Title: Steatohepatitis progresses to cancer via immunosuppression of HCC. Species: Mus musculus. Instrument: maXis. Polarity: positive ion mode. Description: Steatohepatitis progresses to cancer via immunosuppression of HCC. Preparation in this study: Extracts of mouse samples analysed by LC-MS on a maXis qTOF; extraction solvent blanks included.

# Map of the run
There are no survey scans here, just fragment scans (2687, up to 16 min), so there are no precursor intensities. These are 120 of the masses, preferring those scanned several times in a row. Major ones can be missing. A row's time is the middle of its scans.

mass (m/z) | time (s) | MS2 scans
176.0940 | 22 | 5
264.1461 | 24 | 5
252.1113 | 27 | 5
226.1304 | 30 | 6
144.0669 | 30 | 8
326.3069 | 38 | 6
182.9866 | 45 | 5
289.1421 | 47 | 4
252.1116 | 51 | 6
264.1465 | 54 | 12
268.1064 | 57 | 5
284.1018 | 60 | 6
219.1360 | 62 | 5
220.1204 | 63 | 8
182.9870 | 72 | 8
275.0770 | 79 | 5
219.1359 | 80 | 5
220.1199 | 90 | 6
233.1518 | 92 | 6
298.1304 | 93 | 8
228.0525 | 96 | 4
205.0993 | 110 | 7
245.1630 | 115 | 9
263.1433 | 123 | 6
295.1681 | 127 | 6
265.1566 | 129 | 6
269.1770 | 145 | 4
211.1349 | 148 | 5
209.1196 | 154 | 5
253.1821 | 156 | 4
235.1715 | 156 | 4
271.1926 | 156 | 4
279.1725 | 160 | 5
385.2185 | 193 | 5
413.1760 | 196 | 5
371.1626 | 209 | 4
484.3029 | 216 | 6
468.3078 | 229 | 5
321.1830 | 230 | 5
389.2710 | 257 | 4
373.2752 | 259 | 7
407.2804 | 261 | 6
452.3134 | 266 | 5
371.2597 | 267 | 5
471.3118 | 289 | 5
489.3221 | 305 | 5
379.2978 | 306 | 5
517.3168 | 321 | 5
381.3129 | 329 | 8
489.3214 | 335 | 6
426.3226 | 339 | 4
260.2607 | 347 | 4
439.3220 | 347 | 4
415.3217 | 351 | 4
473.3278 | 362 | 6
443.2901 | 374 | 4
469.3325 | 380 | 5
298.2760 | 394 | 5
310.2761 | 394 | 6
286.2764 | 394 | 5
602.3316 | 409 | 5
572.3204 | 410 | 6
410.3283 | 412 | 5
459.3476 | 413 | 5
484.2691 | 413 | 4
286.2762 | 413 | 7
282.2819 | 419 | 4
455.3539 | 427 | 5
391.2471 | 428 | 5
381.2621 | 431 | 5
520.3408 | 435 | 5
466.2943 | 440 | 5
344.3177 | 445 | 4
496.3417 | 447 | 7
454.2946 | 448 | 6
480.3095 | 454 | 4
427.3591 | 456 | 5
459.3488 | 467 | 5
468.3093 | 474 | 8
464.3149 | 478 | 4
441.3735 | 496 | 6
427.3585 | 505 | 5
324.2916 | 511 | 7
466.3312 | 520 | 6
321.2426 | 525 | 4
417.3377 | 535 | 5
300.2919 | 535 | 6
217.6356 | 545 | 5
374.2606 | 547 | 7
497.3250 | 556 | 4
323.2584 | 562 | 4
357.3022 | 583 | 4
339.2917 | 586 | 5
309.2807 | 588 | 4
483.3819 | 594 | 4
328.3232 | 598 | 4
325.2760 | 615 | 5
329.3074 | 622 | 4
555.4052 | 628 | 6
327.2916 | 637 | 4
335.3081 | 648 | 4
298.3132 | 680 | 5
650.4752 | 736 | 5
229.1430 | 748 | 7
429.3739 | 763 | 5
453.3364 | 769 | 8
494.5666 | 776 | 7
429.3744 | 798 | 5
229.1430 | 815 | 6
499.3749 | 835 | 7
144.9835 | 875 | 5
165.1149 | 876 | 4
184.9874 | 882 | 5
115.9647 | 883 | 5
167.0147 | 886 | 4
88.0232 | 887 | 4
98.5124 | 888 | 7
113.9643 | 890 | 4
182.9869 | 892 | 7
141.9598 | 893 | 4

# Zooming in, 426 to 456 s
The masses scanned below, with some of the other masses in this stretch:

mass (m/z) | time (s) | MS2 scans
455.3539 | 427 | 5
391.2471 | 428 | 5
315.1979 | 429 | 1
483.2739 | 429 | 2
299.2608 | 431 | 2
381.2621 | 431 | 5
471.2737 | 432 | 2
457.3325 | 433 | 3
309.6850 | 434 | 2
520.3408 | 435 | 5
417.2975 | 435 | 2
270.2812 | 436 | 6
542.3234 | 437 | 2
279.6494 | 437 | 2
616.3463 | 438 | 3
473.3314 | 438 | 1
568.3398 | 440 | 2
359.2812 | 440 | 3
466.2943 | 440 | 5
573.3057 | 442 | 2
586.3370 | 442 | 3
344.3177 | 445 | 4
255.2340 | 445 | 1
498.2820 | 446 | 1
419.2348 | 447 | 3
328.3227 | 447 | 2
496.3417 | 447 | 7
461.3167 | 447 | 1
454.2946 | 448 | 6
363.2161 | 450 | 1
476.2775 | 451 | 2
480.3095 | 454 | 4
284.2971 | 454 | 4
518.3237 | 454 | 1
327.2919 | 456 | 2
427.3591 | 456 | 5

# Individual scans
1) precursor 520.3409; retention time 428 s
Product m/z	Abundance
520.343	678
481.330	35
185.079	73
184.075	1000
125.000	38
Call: Likely formula C26H50NO7P ([M+H]+, ion C26H51NO7P+). Likely class: Glycerophospholipids.

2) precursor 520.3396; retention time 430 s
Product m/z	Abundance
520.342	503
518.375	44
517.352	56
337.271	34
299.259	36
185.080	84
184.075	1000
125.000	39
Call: Likely formula C26H50NO7P ([M+H]+, ion C26H51NO7P+).

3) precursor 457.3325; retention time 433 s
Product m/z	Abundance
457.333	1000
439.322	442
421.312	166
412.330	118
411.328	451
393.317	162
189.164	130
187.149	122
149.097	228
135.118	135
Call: Likely formula C29H44O4 ([M+H]+, ion C29H45O4+).
Peak formulas, by exact mass: 439.322 C29H43O3+ (H2O lost); 421.312 C29H41O2+ (2 H2O lost); 411.328 C28H43O2+ (CH2O2 lost); 393.317 C28H41O+ (CH2O2 + H2O lost); 189.164 C14H21+; 187.149 C14H19+; 149.097 C10H13O+; 135.118 C10H15+

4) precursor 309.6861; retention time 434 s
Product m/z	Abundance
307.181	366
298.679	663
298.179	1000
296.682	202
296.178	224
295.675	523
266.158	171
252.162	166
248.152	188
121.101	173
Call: No confident formula. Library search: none.

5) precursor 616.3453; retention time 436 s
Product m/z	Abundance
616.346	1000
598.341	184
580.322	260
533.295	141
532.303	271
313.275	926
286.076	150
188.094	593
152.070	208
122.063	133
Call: Likely formula C27H54NO12P ([M+H]+, ion C27H55NO12P+).
Peak formulas, by exact mass: 616.346 precursor; 598.341 C27H53NO11P+ (H2O lost); 580.322 C27H51NO10P+ (2 H2O lost); 532.303 C26H47NO8P+; 313.275 C19H37O3+; 152.070 C8H10NO2+
Structure candidates for C27H54NO12P [M+H]+, most likely first: CCCCCCCCCCCCCCCC(=O)OCC(O)COP(=O)(O)OCCNCC1(O)OCC(O)C(O)C1O 0.34; CCCCCCCCCCCCCCCC(=O)OC(CO)COP(=O)(O)OCCNCC1(O)OCC(O)C(O)C1O 0.12; not listed 0.54

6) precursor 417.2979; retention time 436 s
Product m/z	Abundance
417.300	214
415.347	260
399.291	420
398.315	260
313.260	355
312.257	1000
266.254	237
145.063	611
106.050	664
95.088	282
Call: Ion formula C21H41N2O6+; adduct and structure open. A better scan would help confirm this.

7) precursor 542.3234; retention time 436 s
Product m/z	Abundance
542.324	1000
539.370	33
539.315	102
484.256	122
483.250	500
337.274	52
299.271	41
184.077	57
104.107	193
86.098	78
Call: Elutes with scan 1, and together they fit one molecule, C26H50NO7P, as [M+H]+ there and [M+Na]+ here. Likely the lipid LPC 18:2 (C26H50NO7P, [M+Na]+). This ion alone may not settle the call.
Peak formulas, by exact mass: 542.324 precursor; 483.250 C23H41NaO7P+ (C3H9N lost); 184.077 C12H10NO+; 104.107 C5H14NO+; 86.098 C5H12N+

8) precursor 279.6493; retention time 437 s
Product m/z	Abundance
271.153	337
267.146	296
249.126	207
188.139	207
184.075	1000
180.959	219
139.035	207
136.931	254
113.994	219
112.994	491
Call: No confident formula. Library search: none.

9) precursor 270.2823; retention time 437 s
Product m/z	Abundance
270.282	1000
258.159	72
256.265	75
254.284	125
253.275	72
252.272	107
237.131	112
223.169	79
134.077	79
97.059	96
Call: Best ion formula, uncertain: C17H36NO+. Possibly formed in the source.

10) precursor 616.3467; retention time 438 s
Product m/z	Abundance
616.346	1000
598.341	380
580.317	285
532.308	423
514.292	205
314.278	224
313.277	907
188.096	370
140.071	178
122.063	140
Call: Likely formula C27H54NO12P ([M+H]+, ion C27H55NO12P+).
Peak formulas, by exact mass: 616.346 precursor; 598.341 C27H53NO11P+ (H2O lost); 532.308 C26H47NO8P+; 313.277 C19H37O3+; 140.071 C7H10NO2+
Structure candidates for C27H54NO12P [M+H]+, most likely first: CCCCCCCCCCCCCCCC(=O)OCC(O)COP(=O)(O)OCCNCC1(O)OCC(O)C(O)C1O 0.34; CCCCCCCCCCCCCCCC(=O)OC(CO)COP(=O)(O)OCCNCC1(O)OCC(O)C(O)C1O 0.12; not listed 0.54

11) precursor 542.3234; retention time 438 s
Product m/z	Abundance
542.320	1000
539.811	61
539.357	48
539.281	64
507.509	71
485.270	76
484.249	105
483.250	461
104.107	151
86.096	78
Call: Appears at about the same time as scan 1, and the two masses fit one molecule, C26H50NO7P, as [M+H]+ there and [M+Na]+ here. Likely the lipid LPC 18:2 (C26H50NO7P, [M+Na]+). This ion alone may not settle the call.
Peak formulas, by exact mass: 542.320 precursor; 484.249 C22H40NNaO7P+ (C4H10 lost); 483.250 C23H41NaO7P+ (C3H9N lost); 104.107 C5H14NO+; 86.096 C5H12N+

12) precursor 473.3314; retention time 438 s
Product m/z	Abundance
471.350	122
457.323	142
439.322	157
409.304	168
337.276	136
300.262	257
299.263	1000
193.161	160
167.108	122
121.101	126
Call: Ion formula C29H45O5+; adduct and structure open. A better scan would help confirm this. Much of the strong signal is not assigned to this ion.

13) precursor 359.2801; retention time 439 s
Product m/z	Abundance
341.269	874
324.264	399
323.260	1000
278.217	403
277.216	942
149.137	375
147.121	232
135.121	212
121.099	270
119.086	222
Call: Best ion formula, uncertain: C20H39O5+.

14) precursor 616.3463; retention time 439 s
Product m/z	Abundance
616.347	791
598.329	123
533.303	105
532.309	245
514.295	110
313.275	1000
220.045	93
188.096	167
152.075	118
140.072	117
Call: Best ion formula, uncertain: C27H55NO12P+.
Peak formulas, by exact mass: 616.347 precursor; 514.295 C26H45NO7P+; 313.275 C19H37O3+; 140.072 C7H10NO2+
Structure candidates for C27H54NO12P [M+H]+, most likely first: CCCCCCCCCCCCCCCC(=O)OCC(O)COP(=O)(O)OCCNCC1(O)OCC(O)C(O)C1O 0.15; CCCCCCCCCCCCCCCC(=O)OC(CO)COP(=O)(O)OCCNCC1(O)OCC(O)C(O)C1O 0.04; not listed 0.81

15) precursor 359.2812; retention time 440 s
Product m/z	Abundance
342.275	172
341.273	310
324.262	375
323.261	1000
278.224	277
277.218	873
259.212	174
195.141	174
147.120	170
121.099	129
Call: Best ion formula, uncertain: C20H39O5+.
Peak formulas, by exact mass: 341.273 C20H37O4+ (H2O lost); 323.261 C20H35O3+ (2 H2O lost); 277.218 C18H29O2+

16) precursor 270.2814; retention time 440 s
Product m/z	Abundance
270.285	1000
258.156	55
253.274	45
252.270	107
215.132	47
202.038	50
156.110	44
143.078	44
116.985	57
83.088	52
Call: Mass differences fit H2O to 252.270. No confident formula. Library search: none.

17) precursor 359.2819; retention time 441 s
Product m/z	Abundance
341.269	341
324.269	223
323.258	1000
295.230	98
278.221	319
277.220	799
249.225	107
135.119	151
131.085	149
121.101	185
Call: Best ion formula, uncertain: C20H39O5+. A better scan would help confirm this.
Peak formulas, by exact mass: 341.269 C20H37O4+ (H2O lost); 323.258 C20H35O3+ (2 H2O lost); 295.230 C18H31O3+; 277.220 C18H29O2+; 131.085 C10H11+; 121.101 C9H13+

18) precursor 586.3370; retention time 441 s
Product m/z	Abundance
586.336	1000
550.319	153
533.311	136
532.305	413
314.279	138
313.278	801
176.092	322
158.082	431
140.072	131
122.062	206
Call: Likely formula C26H52NO11P ([M+H]+, ion C26H53NO11P+). Likely class: Glycerophospholipids.
Peak formulas, by exact mass: 586.336 precursor; 550.319 C26H49NO9P+ (2 H2O lost); 532.305 C26H47NO8P+ (3 H2O lost); 176.092 C7H14NO4+; 158.082 C7H12NO3+; 140.072 C7H10NO2+

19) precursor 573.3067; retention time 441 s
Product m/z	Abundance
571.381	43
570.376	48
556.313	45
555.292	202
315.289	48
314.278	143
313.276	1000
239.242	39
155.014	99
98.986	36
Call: Likely the lipid LPI 16:0 (C25H49O12P, [M+H]+).
Peak formulas, by exact mass: 555.292 C25H48O11P+ (H2O lost); 315.289 C19H39O3+; 313.276 C19H37O3+

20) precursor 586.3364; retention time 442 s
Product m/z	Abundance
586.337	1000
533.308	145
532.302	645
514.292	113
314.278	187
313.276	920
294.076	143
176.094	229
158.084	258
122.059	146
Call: Likely formula C26H52NO11P ([M+H]+, ion C26H53NO11P+).
Peak formulas, by exact mass: 586.337 precursor; 313.276 C19H37O3+; 122.059 C7H8NO+

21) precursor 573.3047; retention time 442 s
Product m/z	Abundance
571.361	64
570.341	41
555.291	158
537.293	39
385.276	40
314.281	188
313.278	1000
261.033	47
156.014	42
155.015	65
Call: Ion formula C25H50O12P+; adduct and structure open. Much of the strong signal is not assigned to this ion.

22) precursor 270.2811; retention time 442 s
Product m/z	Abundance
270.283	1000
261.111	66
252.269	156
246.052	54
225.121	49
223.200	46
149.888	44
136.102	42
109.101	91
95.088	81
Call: Best ion formula, uncertain: C17H36NO+.

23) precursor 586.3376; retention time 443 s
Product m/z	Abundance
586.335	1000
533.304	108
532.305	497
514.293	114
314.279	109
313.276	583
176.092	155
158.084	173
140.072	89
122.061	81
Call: Likely formula C26H52NO11P ([M+H]+, ion C26H53NO11P+).
Peak formulas, by exact mass: 586.335 precursor; 532.305 C26H47NO8P+ (3 H2O lost); 514.293 C26H45NO7P+; 313.276 C19H37O3+; 176.092 C7H14NO4+; 140.072 C7H10NO2+; 122.061 C7H8NO+

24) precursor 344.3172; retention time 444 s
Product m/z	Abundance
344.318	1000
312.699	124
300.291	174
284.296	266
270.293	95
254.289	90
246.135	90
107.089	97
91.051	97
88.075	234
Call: Best ion formula, uncertain: C20H42NO3+.

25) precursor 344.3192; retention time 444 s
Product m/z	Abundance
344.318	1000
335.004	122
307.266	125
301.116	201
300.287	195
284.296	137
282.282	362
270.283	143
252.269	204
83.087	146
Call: Ion formula C20H42NO3+; adduct and structure open. A better scan would help confirm this.

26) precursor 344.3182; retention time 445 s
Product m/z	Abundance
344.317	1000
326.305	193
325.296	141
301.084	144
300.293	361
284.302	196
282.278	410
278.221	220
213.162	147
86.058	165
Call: Tentatively the lipid Cer 20:0;O2 (C20H41NO3, [M+H]+).

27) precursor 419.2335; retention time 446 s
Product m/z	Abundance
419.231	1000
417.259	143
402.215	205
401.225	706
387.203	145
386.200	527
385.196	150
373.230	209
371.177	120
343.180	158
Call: Likely formula C26H30N2O3 ([M+H]+, ion C26H31N2O3+). A better scan would help confirm this.
Peak formulas, by exact mass: 419.231 precursor; 401.225 C26H29N2O2+ (H2O lost); 373.230 C25H29N2O+ (CH2O2 lost); 371.177 C24H23N2O2+; 343.180 C23H23N2O+ (C3H8O2 lost)

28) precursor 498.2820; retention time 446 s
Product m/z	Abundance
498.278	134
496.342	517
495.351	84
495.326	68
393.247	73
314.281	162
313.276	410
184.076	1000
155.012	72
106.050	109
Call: Tentatively the lipid LPS 16:0 (C22H44NO9P, [M+H]+).
Peak formulas, by exact mass: 313.276 C19H37O3+ (C3H8NO6P lost); 184.076 C12H10NO+; 106.050 C3H8NO3+

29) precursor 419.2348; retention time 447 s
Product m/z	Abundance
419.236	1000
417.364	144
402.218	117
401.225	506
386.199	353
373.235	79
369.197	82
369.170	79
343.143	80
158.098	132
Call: Likely formula C26H30N2O3 ([M+H]+, ion C26H31N2O3+). A better scan would help confirm this.
Peak formulas, by exact mass: 419.236 precursor; 401.225 C26H29N2O2+ (H2O lost); 369.197 C25H25N2O+; 158.098 C11H12N+

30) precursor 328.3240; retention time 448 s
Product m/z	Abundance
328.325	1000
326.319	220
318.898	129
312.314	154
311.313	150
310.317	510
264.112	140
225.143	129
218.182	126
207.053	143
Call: Ion formula C20H42NO2+; adduct and structure open. A better scan would help confirm this.

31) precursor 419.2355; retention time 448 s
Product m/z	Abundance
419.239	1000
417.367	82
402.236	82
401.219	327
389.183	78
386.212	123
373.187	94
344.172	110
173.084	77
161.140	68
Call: Fragments with one fitting formula: 161.140 C6H17N4O+. No confident formula. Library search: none.

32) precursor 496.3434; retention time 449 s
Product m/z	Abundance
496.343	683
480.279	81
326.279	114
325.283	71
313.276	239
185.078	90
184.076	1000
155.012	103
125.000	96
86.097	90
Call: Best ion formula, uncertain: C24H51NO7P+. Likely class: Glycerophospholipids.
Peak formulas, by exact mass: 496.343 precursor; 313.276 C19H37O3+ (C5H14NO4P lost); 184.076 C12H10NO+; 125.000 C2H6O4P+; 86.097 C5H12N+

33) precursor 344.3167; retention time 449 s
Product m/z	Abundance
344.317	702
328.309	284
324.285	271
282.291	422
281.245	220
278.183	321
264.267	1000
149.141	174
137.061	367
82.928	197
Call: Best ion formula, uncertain: C20H42NO3+.

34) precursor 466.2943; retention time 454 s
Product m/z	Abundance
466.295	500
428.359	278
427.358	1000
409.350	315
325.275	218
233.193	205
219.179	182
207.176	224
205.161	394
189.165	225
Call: Ion formula C22H45NO7P+; adduct and structure open. A better scan would help confirm this.
Peak formulas, by exact mass: 466.295 precursor; 325.275 C20H37O3+ (C2H8NO4P lost); 233.193 C16H25O+; 207.176 C14H23O+; 205.161 C14H21O+; 189.165 C14H21+

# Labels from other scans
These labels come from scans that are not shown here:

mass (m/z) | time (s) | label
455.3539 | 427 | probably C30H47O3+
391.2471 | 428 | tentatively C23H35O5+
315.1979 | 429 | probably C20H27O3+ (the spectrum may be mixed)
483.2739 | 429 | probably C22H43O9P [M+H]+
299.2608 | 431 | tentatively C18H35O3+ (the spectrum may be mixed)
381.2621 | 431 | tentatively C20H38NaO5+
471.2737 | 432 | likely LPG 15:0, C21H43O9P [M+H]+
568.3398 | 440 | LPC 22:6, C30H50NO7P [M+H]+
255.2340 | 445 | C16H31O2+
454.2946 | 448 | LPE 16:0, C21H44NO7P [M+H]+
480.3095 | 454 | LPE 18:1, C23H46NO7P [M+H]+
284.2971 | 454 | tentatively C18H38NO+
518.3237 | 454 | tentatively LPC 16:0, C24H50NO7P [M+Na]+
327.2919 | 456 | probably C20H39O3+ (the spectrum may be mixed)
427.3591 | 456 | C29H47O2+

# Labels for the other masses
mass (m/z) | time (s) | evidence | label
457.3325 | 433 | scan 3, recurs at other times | probably C29H44O4 [M+H]+ (perhaps background, or a peak's tail)
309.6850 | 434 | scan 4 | unknown
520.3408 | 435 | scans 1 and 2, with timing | probably [M+H]+ of the molecule that gives 542.3234 (likely LPC 18:2)
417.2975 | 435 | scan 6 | probably C21H41N2O6+
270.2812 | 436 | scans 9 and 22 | tentatively C17H36NO+
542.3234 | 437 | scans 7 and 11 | likely LPC 18:2, C26H50NO7P [M+Na]+
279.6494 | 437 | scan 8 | unknown
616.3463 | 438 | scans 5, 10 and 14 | probably C27H54NO12P [M+H]+
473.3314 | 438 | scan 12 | probably C29H45O5+ (the spectrum may be mixed)
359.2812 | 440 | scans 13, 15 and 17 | tentatively C20H39O5+
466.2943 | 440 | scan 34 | probably C22H45NO7P+
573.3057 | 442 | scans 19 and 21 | likely LPI 16:0, C25H49O12P [M+H]+
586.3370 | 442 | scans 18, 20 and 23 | probably C26H52NO11P [M+H]+
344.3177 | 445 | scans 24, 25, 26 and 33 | tentatively Cer 20:0;O2, C20H41NO3 [M+H]+
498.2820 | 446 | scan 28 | tentatively LPS 16:0, C22H44NO9P [M+H]+
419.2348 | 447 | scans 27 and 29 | probably C26H30N2O3 [M+H]+
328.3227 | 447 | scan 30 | probably C20H42NO2+
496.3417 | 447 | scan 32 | tentatively C24H51NO7P+
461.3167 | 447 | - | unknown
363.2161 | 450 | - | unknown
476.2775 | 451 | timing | probably [M+Na]+ of the molecule that gives 454.2946 (LPE 16:0)

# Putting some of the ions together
- At 437 s, 2 masses probably come from one molecule, likely LPC 18:2 (C26H50NO7P): 542.3234 [M+Na]+ and 520.3408 [M+H]+.
- At 448 s, 2 masses probably come from one molecule, LPE 16:0 (C21H44NO7P): 454.2946 [M+H]+ and 476.2775 [M+Na]+.